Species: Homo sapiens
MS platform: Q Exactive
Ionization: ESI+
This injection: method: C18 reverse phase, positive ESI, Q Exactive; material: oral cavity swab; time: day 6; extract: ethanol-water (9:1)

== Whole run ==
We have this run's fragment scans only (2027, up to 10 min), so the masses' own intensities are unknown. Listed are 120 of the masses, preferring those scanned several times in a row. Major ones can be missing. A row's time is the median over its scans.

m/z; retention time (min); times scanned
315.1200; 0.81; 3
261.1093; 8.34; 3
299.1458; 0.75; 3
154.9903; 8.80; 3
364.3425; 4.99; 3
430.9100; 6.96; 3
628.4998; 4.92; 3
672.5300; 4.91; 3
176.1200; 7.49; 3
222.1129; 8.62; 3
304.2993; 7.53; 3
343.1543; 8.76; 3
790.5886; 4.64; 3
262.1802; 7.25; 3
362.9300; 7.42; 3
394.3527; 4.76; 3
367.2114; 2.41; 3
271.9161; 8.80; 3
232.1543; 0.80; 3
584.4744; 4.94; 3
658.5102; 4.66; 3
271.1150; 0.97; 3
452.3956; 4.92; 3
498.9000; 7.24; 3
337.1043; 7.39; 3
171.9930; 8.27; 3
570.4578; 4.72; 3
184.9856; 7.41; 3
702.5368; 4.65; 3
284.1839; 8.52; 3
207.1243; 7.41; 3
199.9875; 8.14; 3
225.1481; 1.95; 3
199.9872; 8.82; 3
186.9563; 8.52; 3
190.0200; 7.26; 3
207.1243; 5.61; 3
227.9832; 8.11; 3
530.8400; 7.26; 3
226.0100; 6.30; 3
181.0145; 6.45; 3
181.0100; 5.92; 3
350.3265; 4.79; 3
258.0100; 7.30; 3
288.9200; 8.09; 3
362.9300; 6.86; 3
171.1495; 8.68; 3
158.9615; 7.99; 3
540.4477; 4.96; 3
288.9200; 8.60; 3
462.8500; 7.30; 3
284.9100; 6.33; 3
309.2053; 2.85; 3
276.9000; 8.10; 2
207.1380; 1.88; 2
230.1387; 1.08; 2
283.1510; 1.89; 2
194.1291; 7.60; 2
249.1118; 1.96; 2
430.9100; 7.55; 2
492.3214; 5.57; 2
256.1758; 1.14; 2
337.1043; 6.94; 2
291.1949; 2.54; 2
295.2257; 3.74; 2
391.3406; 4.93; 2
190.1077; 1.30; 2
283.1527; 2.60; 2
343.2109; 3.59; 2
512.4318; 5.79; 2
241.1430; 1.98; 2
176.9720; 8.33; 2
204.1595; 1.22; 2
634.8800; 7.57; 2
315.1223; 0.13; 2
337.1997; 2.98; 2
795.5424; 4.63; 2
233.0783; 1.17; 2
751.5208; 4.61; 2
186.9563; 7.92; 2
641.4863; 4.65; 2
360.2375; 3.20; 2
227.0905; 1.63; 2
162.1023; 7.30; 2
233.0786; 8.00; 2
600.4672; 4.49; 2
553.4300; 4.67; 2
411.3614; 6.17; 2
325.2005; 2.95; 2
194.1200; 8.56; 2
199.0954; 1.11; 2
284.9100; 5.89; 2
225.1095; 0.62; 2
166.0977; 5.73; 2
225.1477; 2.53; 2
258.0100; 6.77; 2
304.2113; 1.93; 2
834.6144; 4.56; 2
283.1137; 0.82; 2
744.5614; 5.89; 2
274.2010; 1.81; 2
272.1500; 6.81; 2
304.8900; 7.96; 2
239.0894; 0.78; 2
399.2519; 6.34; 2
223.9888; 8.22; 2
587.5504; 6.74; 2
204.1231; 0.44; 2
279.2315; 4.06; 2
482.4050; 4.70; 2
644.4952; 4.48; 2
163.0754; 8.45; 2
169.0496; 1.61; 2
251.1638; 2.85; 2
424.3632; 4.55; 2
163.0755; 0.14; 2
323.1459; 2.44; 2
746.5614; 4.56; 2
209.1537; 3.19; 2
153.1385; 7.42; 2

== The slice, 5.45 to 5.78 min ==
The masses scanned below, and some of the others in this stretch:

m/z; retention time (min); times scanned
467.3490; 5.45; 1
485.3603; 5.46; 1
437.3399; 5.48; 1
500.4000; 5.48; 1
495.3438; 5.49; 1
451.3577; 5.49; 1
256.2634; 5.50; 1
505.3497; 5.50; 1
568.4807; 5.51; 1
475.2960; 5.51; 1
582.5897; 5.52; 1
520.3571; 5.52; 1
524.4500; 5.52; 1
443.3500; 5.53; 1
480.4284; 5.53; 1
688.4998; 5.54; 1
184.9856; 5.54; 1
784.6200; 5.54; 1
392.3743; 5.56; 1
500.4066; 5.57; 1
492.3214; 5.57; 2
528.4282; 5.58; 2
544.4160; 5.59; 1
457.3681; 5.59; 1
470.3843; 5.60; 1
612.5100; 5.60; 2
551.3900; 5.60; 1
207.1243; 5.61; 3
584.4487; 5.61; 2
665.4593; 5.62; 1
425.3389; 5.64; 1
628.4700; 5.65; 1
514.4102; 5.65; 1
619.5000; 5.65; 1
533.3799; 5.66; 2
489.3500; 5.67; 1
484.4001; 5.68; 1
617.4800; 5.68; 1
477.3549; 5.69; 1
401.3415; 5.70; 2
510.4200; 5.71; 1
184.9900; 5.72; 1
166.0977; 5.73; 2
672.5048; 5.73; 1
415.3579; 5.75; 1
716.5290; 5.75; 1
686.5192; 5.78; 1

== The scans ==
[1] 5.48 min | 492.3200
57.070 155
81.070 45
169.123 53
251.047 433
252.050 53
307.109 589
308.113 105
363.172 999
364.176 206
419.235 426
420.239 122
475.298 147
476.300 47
Tentatively bis(2,4-ditert-butylphenyl) hydrogen phosphate, CC(C)(C)c1ccc(OP(=O)(O)Oc2ccc(C(C)(C)C)cc2C(C)(C)C)c(C(C)(C)C)c1 (C28H43O4P, [M+NH4]+). Confidence 0.63.
Annotated peaks:
  m/z 475.298 C28H44O4P+ loss of NH3
  m/z 419.235 C24H36O4P+ loss of C4H11N
  m/z 363.172 C20H28O4P+
  m/z 307.109 C16H20O4P+
  m/z 251.047 C12H12O4P+
  m/z 81.070 C6H9+
  m/z 57.070 C4H9+
Chance of each structure for C28H43O4P [M+NH4]+:
  bis(2,4-ditert-butylphenyl) hydrogen phosphate, CC(C)(C)c1ccc(OP(=O)(O)Oc2ccc(C(C)(C)C)cc2C(C)(C)C)c(C(C)(C)C)c1, p=0.63
  bis(2,6-ditert-butylphenyl) hydrogen phosphate, CC(C)(C)c1cccc(C(C)(C)C)c1OP(=O)(O)Oc1c(C(C)(C)C)cccc1C(C)(C)C, p=0.04
  bis(3,5-ditert-butylphenyl) hydrogen phosphate, CC(C)(C)c1cc(OP(=O)(O)Oc2cc(C(C)(C)C)cc(C(C)(C)C)c2)cc(C(C)(C)C)c1, p=0.03
  other, p=0.30

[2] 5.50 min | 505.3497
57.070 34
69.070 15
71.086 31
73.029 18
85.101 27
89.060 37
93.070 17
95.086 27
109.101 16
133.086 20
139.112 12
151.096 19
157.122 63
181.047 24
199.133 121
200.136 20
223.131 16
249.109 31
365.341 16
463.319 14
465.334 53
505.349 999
C28H50NaO6+; most likely C28H50O6 as [M+Na]+. No structure assigned. Another ion of the same compound would help confirm this. Confidence 0.81.
Annotated peaks:
  m/z 505.349 precursor
  m/z 249.109 C12H18NaO4+
  m/z 223.131 C11H20NaO3+
  m/z 199.133 C11H19O3+
  m/z 181.047 C7H10NaO4+
  m/z 157.122 C9H17O2+
  m/z 151.096 C6H15O4+
  m/z 139.112 C9H15O+
  m/z 109.101 C8H13+
  m/z 95.086 C7H11+
  m/z 93.070 C7H9+
  m/z 85.101 C6H13+
  m/z 73.029 C3H5O2+
  m/z 71.086 C5H11+
  m/z 69.070 C5H9+
  m/z 57.070 C4H9+

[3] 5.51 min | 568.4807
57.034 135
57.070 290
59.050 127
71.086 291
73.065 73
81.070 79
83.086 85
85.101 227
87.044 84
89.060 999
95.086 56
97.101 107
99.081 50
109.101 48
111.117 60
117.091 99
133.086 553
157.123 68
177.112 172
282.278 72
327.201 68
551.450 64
Tentatively CCCCCCCCCCCCCCCCOCCOCCOCCOCCOCCOCCOCCO or a related isomer (C30H62O8, [M+NH4]+). Confidence 0.63.
Annotated peaks:
  m/z 551.450 C30H63O8+ loss of NH3
  m/z 327.201 C14H31O8+
  m/z 282.278 C18H36NO+
  m/z 157.123 C9H17O2+
  m/z 117.091 C6H13O2+
  m/z 111.117 C8H15+
  m/z 109.101 C8H13+
  m/z 99.081 C6H11O+
  m/z 97.101 C7H13+
  m/z 95.086 C7H11+
  m/z 87.044 C4H7O2+
  m/z 85.101 C6H13+
  m/z 83.086 C6H11+
  m/z 81.070 C6H9+
  m/z 73.065 C4H9O+
  m/z 71.086 C5H11+
  m/z 59.050 C3H7O+
  m/z 57.070 C4H9+
  m/z 57.034 C3H5O+

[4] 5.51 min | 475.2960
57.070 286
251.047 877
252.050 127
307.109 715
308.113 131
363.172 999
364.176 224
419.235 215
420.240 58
Comes out with scan 1, and the two masses fit one molecule, C28H43O4P, as [M+NH4]+ there and [M+H]+ here. The ion is then C28H44O4P+.
Annotated peaks:
  m/z 419.235 C24H36O4P+ loss of C4H8
  m/z 363.172 C20H28O4P+
  m/z 307.109 C16H20O4P+
  m/z 251.047 C12H12O4P+
  m/z 57.070 C4H9+

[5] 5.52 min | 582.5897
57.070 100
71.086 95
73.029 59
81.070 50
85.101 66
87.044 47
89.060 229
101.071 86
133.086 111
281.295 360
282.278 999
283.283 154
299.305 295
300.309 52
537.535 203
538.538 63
Best ion formula, uncertain: C36H76N3O2+. Confidence 0.58.
Annotated peaks:
  m/z 537.535 C34H69N2O2+ loss of C2H7N
  m/z 299.305 C18H39N2O+
  m/z 282.278 C18H36NO+
  m/z 281.295 C18H37N2+
  m/z 101.071 C4H9N2O+
  m/z 87.044 C4H7O2+
  m/z 85.101 C6H13+
  m/z 81.070 C6H9+
  m/z 73.029 C3H5O2+
  m/z 71.086 C5H11+
  m/z 57.070 C4H9+
Chance of each structure for C36H72N2O2 [M+NH4]+:
  N-[2-(hexadecanoylamino)ethyl]octadecanamide, CCCCCCCCCCCCCCCCCC(=O)NCCNC(=O)CCCCCCCCCCCCCCC, p=0.16
  other, p=0.84

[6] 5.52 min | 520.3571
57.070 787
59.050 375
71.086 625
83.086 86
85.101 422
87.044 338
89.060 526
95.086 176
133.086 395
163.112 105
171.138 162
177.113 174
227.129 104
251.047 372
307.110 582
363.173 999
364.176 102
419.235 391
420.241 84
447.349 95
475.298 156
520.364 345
C30H51NO4P+; most likely C30H47O4P as [M+NH4]+. No structure assigned. Confidence 0.75.
Annotated peaks:
  m/z 475.298 C28H44O4P+ loss of C2H7N
  m/z 419.235 C24H36O4P+
  m/z 363.173 C20H28O4P+
  m/z 307.110 C16H20O4P+
  m/z 251.047 C12H12O4P+
  m/z 163.112 C11H15O+
  m/z 95.086 C7H11+
  m/z 85.101 C6H13+
  m/z 83.086 C6H11+
  m/z 71.086 C5H11+
  m/z 59.050 C3H7O+
  m/z 57.070 C4H9+
Chance of each structure for C30H47O4P [M+NH4]+:
  bis(2,4-ditert-butylphenyl) ethyl phosphate, CCOP(=O)(Oc1ccc(C(C)(C)C)cc1C(C)(C)C)Oc1ccc(C(C)(C)C)cc1C(C)(C)C, p=0.45
  other, p=0.55

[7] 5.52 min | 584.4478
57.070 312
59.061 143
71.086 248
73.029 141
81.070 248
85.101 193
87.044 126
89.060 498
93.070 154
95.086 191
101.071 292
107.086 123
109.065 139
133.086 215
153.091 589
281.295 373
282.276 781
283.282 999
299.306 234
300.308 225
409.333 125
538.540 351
C33H62NO7+; most likely C33H58O7 as [M+NH4]+. No structure assigned. Confidence 0.76.
Annotated peaks:
  m/z 409.333 C25H45O4+
  m/z 153.091 C9H13O2+
  m/z 109.065 C7H9O+
  m/z 107.086 C8H11+
  m/z 95.086 C7H11+
  m/z 93.070 C7H9+
  m/z 87.044 C4H7O2+
  m/z 85.101 C6H13+
  m/z 81.070 C6H9+
  m/z 73.029 C3H5O2+
  m/z 71.086 C5H11+
  m/z 57.070 C4H9+

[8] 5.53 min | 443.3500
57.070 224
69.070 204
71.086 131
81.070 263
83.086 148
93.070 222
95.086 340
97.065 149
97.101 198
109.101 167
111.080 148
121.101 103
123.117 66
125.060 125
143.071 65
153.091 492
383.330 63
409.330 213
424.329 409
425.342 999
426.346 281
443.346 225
C29H47O3+; most likely C29H46O3 as [M+H]+. No structure assigned. Confidence 0.80.
Annotated peaks:
  m/z 425.342 C29H45O2+ loss of H2O
  m/z 383.330 C27H43O+ loss of C2H4O2
  m/z 153.091 C9H13O2+
  m/z 143.071 C7H11O3+
  m/z 125.060 C7H9O2+
  m/z 123.117 C9H15+
  m/z 121.101 C9H13+
  m/z 111.080 C7H11O+
  m/z 109.101 C8H13+
  m/z 97.101 C7H13+
  m/z 97.065 C6H9O+
  m/z 95.086 C7H11+
  m/z 93.070 C7H9+
  m/z 83.086 C6H11+
  m/z 81.070 C6H9+
  m/z 71.086 C5H11+
  m/z 69.070 C5H9+
  m/z 57.070 C4H9+
Chance of each structure for C29H46O3 [M+H]+:
  7-Oxocholesteryl acetate, CC(=O)OC1CCC2(C)C(=CC(=O)C3C2CCC2(C)C(C(C)CCCC(C)C)CCC32)C1, p=0.24
  CC(=O)C1(O)CCC2(C)C(=CC(=O)C3C2CCC2(C)C(C(C)CCCC(C)C)CCC32)C1, p=0.04
  other, p=0.72

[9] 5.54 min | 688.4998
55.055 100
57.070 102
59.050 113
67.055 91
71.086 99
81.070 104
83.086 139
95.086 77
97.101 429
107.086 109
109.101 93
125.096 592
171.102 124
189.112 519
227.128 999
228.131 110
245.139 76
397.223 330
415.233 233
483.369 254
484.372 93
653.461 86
Best ion formula, uncertain: C37H70NO10+.
Annotated peaks:
  m/z 653.461 C37H65O9+ loss of H2O + NH3
  m/z 483.369 C28H51O6+
  m/z 415.233 C21H35O8+
  m/z 245.139 C12H21O5+
  m/z 227.128 C12H19O4+
  m/z 189.112 C9H17O4+
  m/z 171.102 C9H15O3+
  m/z 125.096 C8H13O+
  m/z 109.101 C8H13+
  m/z 107.086 C8H11+
  m/z 97.101 C7H13+
  m/z 95.086 C7H11+
  m/z 83.086 C6H11+
  m/z 81.070 C6H9+
  m/z 71.086 C5H11+
  m/z 67.055 C5H7+
  m/z 59.050 C3H7O+
  m/z 57.070 C4H9+
  m/z 55.055 C4H7+

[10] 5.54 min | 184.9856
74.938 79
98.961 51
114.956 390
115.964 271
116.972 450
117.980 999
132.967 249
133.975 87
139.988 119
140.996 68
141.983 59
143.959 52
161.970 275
Reads as inorganic or metal-containing ion. Confidence 0.80.

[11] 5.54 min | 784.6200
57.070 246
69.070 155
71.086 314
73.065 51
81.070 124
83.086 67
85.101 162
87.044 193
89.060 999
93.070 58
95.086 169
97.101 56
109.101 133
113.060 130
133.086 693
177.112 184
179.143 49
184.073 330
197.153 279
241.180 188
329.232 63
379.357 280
Low-mass fragments fit 109.101 C8H13+, 97.101 C7H13+, 95.086 C7H11+, 93.070 C7H9+, 89.060 C4H9O2+, 87.044 C4H7O2+, 85.101 C6H13+, 83.086 C6H11+, 81.070 C6H9+, 71.086 C5H11+, 69.070 C5H9+, 57.070 C4H9+. No formula scored well. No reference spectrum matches.

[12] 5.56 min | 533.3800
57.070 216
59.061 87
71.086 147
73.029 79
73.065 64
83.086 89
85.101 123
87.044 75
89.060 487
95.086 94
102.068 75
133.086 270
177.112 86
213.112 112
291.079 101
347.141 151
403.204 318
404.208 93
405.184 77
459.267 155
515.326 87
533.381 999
C30H54NaO6+; most likely C30H54O6 as [M+Na]+. No structure assigned. This scan alone may not settle the call. Confidence 0.88.
Annotated peaks:
  m/z 533.381 precursor
  m/z 213.112 C11H17O4+
  m/z 95.086 C7H11+
  m/z 87.044 C4H7O2+
  m/z 85.101 C6H13+
  m/z 83.086 C6H11+
  m/z 73.065 C4H9O+
  m/z 73.029 C3H5O2+
  m/z 71.086 C5H11+
  m/z 57.070 C4H9+

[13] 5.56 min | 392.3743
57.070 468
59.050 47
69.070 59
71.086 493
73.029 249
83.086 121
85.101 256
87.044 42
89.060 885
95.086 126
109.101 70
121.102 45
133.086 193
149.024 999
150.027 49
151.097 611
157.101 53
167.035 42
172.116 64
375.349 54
Ion formula C22H50NO4+; adduct and structure open. Confidence 0.97.
Annotated peaks:
  m/z 375.349 C22H47O4+ loss of NH3
  m/z 151.097 C6H15O4+
  m/z 121.102 C9H13+
  m/z 109.101 C8H13+
  m/z 95.086 C7H11+
  m/z 87.044 C4H7O2+
  m/z 85.101 C6H13+
  m/z 83.086 C6H11+
  m/z 73.029 C3H5O2+
  m/z 71.086 C5H11+
  m/z 69.070 C5H9+
  m/z 59.050 C3H7O+
  m/z 57.070 C4H9+

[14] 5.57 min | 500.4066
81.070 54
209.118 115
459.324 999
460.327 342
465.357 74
Best ion formula, uncertain: C32H54NO3+. The call may need more than this one scan. Some main peaks are unassigned, so the spectrum may be mixed.

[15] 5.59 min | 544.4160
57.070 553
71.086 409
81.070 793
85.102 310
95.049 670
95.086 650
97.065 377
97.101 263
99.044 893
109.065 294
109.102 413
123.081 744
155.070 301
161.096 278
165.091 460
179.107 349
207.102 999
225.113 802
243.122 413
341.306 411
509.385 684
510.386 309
C30H58NO7+; most likely C30H54O7 as [M+NH4]+. No structure assigned. Confidence 0.83.
Annotated peaks:
  m/z 509.385 C30H53O6+ loss of H2O + NH3
  m/z 341.306 C21H41O3+
  m/z 243.122 C12H19O5+
  m/z 225.113 C12H17O4+
  m/z 207.102 C12H15O3+
  m/z 179.107 C11H15O2+
  m/z 165.091 C10H13O2+
  m/z 161.096 C11H13O+
  m/z 155.070 C8H11O3+
  m/z 123.081 C8H11O+
  m/z 109.102 C8H13+
  m/z 109.065 C7H9O+
  m/z 99.044 C5H7O2+
  m/z 97.101 C7H13+
  m/z 97.065 C6H9O+
  m/z 95.086 C7H11+
  m/z 95.049 C6H7O+
  m/z 85.102 C6H13+
  m/z 81.070 C6H9+
  m/z 71.086 C5H11+
  m/z 57.070 C4H9+

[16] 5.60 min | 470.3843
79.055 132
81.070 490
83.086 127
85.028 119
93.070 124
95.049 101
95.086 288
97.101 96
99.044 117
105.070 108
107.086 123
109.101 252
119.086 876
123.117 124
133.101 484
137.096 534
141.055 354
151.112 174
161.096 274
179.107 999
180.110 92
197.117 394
Candidate ion formulas, none certain: C27H52NO5+ 0.80. Under C27H52NO5+: peaks explained: 197.117 C11H17O3+, 179.107 C11H15O2+, 161.096 C11H13O+, 151.112 C10H15O+, 141.055 C7H9O3+, 137.096 C9H13O+, 133.101 C10H13+, 123.117 C9H15+, 119.086 C9H11+, 109.101 C8H13+, 107.086 C8H11+, 105.070 C8H9+, 99.044 C5H7O2+, 97.101 C7H13+, 95.086 C7H11+, 95.049 C6H7O+, 93.070 C7H9+, 85.028 C4H5O2+, 83.086 C6H11+, 81.070 C6H9+, 79.055 C6H7+. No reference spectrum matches.

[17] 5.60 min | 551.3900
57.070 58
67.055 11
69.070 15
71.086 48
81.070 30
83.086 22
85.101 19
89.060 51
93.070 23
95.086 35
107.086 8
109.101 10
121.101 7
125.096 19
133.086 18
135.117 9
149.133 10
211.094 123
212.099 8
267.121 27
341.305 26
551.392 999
Best ion formula, uncertain: C30H56NaO7+.
Annotated peaks:
  m/z 551.392 precursor
  m/z 341.305 C21H41O3+
  m/z 211.094 C9H16NaO4+
  m/z 149.133 C11H17+
  m/z 135.117 C10H15+
  m/z 125.096 C8H13O+
  m/z 121.101 C9H13+
  m/z 109.101 C8H13+
  m/z 107.086 C8H11+
  m/z 95.086 C7H11+
  m/z 93.070 C7H9+
  m/z 85.101 C6H13+
  m/z 83.086 C6H11+
  m/z 81.070 C6H9+
  m/z 71.086 C5H11+
  m/z 69.070 C5H9+
  m/z 67.055 C5H7+
  m/z 57.070 C4H9+

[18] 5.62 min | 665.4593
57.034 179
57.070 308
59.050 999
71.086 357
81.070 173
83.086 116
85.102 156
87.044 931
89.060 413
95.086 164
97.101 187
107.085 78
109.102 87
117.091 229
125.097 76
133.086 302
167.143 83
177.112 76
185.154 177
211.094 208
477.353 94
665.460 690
Best ion formula, uncertain: C36H66NaO9+.
Annotated peaks:
  m/z 665.460 precursor
  m/z 477.353 C27H50NaO5+
  m/z 211.094 C9H16NaO4+
  m/z 185.154 C11H21O2+
  m/z 167.143 C11H19O+
  m/z 125.097 C8H13O+
  m/z 117.091 C6H13O2+
  m/z 109.102 C8H13+
  m/z 107.085 C8H11+
  m/z 97.101 C7H13+
  m/z 95.086 C7H11+
  m/z 87.044 C4H7O2+
  m/z 85.102 C6H13+
  m/z 83.086 C6H11+
  m/z 81.070 C6H9+
  m/z 71.086 C5H11+
  m/z 59.050 C3H7O+
  m/z 57.070 C4H9+
  m/z 57.034 C3H5O+

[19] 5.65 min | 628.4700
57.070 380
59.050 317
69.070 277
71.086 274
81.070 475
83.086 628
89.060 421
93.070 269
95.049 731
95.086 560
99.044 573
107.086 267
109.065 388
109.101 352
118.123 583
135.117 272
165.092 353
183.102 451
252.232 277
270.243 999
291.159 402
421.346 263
Low-mass fragments fit 135.117 C10H15+, 118.123 C6H16NO+, 109.101 C8H13+, 107.086 C8H11+, 95.086 C7H11+, 93.070 C7H9+, 89.060 C4H9O2+, 83.086 C6H11+, 81.070 C6H9+, 71.086 C5H11+, 69.070 C5H9+, 59.050 C3H7O+, 57.070 C4H9+. No formula scored well. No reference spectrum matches.

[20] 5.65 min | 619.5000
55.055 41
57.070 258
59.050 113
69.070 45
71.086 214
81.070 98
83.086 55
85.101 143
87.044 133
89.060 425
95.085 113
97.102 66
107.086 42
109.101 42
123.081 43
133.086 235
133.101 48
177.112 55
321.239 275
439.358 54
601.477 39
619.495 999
Low-mass fragments fit 133.101 C10H13+, 109.101 C8H13+, 107.086 C8H11+, 97.102 C7H13+, 95.085 C7H11+, 89.060 C4H9O2+, 87.044 C4H7O2+, 85.101 C6H13+, 83.086 C6H11+, 81.070 C6H9+, 71.086 C5H11+, 69.070 C5H9+, 59.050 C3H7O+, 57.070 C4H9+, 55.055 C4H7+. No formula scored well. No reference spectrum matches.

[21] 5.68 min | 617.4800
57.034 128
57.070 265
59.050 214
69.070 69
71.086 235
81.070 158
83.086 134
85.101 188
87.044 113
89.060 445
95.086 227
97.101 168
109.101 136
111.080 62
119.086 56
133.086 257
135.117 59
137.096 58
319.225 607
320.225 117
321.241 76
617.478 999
Best ion formula, uncertain: C36H66NaO6+.
Annotated peaks:
  m/z 617.478 precursor
  m/z 137.096 C9H13O+
  m/z 135.117 C10H15+
  m/z 119.086 C9H11+
  m/z 111.080 C7H11O+
  m/z 109.101 C8H13+
  m/z 97.101 C7H13+
  m/z 95.086 C7H11+
  m/z 87.044 C4H7O2+
  m/z 85.101 C6H13+
  m/z 83.086 C6H11+
  m/z 81.070 C6H9+
  m/z 71.086 C5H11+
  m/z 69.070 C5H9+
  m/z 59.050 C3H7O+
  m/z 57.070 C4H9+
  m/z 57.034 C3H5O+

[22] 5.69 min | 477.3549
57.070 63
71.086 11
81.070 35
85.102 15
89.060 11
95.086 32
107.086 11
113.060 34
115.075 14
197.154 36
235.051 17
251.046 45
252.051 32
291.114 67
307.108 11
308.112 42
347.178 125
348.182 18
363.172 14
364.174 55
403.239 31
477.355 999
Ion formula C27H50NaO5+; adduct and structure open. This scan alone may not settle the call.

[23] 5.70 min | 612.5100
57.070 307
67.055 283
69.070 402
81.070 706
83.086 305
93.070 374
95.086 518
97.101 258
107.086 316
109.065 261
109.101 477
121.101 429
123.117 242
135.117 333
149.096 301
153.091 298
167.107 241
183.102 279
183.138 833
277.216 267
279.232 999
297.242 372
Low-mass fragments fit 135.117 C10H15+, 123.117 C9H15+, 121.101 C9H13+, 109.101 C8H13+, 107.086 C8H11+, 97.101 C7H13+, 95.086 C7H11+, 93.070 C7H9+, 83.086 C6H11+, 81.070 C6H9+, 69.070 C5H9+, 67.055 C5H7+, 57.070 C4H9+. Candidate ion formulas, none certain: C36H71NO4P+ 0.14. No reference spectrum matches.

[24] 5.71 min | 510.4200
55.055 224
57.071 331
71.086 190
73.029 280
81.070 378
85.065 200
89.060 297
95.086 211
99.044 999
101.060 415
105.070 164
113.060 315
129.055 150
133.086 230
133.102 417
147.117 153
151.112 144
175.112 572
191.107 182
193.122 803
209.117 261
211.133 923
C30H56NO5+; most likely C30H52O5 as [M+NH4]+. No structure assigned. Confidence 0.90.
Annotated peaks:
  m/z 211.133 C12H19O3+
  m/z 209.117 C12H17O3+
  m/z 193.122 C12H17O2+
  m/z 191.107 C12H15O2+
  m/z 175.112 C12H15O+
  m/z 151.112 C10H15O+
  m/z 147.117 C11H15+
  m/z 133.102 C10H13+
  m/z 129.055 C6H9O3+
  m/z 113.060 C6H9O2+
  m/z 105.070 C8H9+
  m/z 101.060 C5H9O2+
  m/z 99.044 C5H7O2+
  m/z 95.086 C7H11+
  m/z 85.065 C5H9O+
  m/z 81.070 C6H9+
  m/z 73.029 C3H5O2+
  m/z 71.086 C5H11+
  m/z 57.071 C4H9+
  m/z 55.055 C4H7+

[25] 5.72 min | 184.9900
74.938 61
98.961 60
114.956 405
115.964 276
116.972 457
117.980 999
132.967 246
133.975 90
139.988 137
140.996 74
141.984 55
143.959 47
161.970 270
Reads as inorganic or metal-containing ion. Confidence 0.80.

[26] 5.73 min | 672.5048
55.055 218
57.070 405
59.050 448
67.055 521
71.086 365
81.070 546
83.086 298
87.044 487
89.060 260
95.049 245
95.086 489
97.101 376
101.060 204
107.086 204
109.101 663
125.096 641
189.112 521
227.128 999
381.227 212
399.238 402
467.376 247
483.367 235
Best ion formula, uncertain: C37H70NO9+.
Annotated peaks:
  m/z 483.367 C28H51O6+
  m/z 467.376 C28H51O5+
  m/z 399.238 C21H35O7+
  m/z 227.128 C12H19O4+
  m/z 189.112 C9H17O4+
  m/z 125.096 C8H13O+
  m/z 109.101 C8H13+
  m/z 107.086 C8H11+
  m/z 101.060 C5H9O2+
  m/z 97.101 C7H13+
  m/z 95.086 C7H11+
  m/z 95.049 C6H7O+
  m/z 87.044 C4H7O2+
  m/z 83.086 C6H11+
  m/z 81.070 C6H9+
  m/z 71.086 C5H11+
  m/z 67.055 C5H7+
  m/z 59.050 C3H7O+
  m/z 57.070 C4H9+
  m/z 55.055 C4H7+

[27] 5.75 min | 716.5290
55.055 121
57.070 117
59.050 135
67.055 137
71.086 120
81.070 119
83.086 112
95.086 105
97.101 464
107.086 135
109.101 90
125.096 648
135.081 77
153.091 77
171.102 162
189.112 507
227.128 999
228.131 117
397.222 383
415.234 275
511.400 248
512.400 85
Best ion formula, uncertain: C39H74NO10+.
Annotated peaks:
  m/z 511.400 C30H55O6+
  m/z 415.234 C21H35O8+
  m/z 227.128 C12H19O4+
  m/z 189.112 C9H17O4+
  m/z 171.102 C9H15O3+
  m/z 153.091 C9H13O2+
  m/z 135.081 C9H11O+
  m/z 125.096 C8H13O+
  m/z 109.101 C8H13+
  m/z 107.086 C8H11+
  m/z 97.101 C7H13+
  m/z 95.086 C7H11+
  m/z 83.086 C6H11+
  m/z 81.070 C6H9+
  m/z 71.086 C5H11+
  m/z 67.055 C5H7+
  m/z 59.050 C3H7O+
  m/z 57.070 C4H9+
  m/z 55.055 C4H7+

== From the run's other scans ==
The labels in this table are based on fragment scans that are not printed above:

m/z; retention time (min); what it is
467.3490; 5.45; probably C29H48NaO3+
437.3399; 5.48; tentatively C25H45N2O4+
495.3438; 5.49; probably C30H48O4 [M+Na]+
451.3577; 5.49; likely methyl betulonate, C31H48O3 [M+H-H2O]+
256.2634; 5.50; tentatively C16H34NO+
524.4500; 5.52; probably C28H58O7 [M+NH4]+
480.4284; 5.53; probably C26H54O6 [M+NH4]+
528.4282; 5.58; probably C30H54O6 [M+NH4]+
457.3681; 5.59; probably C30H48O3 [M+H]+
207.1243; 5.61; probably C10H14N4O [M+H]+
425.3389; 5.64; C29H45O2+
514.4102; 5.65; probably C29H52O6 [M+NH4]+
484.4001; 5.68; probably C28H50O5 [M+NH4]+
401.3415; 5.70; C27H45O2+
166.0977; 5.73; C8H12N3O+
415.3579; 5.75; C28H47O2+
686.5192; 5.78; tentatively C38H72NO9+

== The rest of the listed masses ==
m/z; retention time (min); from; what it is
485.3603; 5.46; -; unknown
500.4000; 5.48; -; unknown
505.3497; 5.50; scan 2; probably C28H50O6 [M+Na]+
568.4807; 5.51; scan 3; tentatively CCCCCCCCCCCCCCCCOCCOCCOCCOCCOCCOCCOCCO or an isomer, C30H62O8 [M+NH4]+, usually a lab contaminant
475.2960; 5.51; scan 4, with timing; probably [M+H]+ of the molecule that gives 492.3214 (C28H43O4P), usually a lab contaminant
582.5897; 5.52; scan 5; tentatively C36H76N3O2+
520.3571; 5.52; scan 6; probably C30H47O4P [M+NH4]+
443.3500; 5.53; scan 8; probably C29H46O3 [M+H]+
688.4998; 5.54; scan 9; tentatively C37H70NO10+
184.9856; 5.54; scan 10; probably an inorganic or metal-containing ion
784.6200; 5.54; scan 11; unknown
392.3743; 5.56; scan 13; C22H50NO4+
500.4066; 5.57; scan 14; tentatively C32H54NO3+ (the spectrum may be mixed)
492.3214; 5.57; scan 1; tentatively bis(2,4-ditert-butylphenyl) hydrogen phosphate, C28H43O4P [M+NH4]+, usually a lab contaminant
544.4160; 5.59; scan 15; probably C30H54O7 [M+NH4]+
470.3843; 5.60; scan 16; unknown
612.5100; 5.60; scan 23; unknown
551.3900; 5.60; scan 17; tentatively C30H56NaO7+
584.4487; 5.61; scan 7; probably C33H58O7 [M+NH4]+
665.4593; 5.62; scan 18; tentatively C36H66NaO9+
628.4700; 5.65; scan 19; unknown
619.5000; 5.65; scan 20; unknown
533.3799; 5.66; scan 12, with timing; probably [M+Na]+ of the molecule that gives 528.4282 (C30H54O6)
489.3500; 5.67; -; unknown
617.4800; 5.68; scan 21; tentatively C36H66NaO6+
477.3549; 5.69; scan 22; probably C27H50NaO5+
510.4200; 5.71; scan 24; probably C30H52O5 [M+NH4]+
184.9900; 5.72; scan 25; probably an inorganic or metal-containing ion
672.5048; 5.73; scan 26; tentatively C37H70NO9+
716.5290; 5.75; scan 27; tentatively C39H74NO10+

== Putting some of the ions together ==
- At 5.57 min, 2 masses probably come from one molecule, tentatively bis(2,4-ditert-butylphenyl) hydrogen phosphate (C28H43O4P), usually a lab contaminant: 492.3214 [M+NH4]+ and 475.2960 [M+H]+.
- At 5.58 min, 2 masses probably come from one molecule, C30H54O6: 528.4282 [M+NH4]+ and 533.3799 [M+Na]+.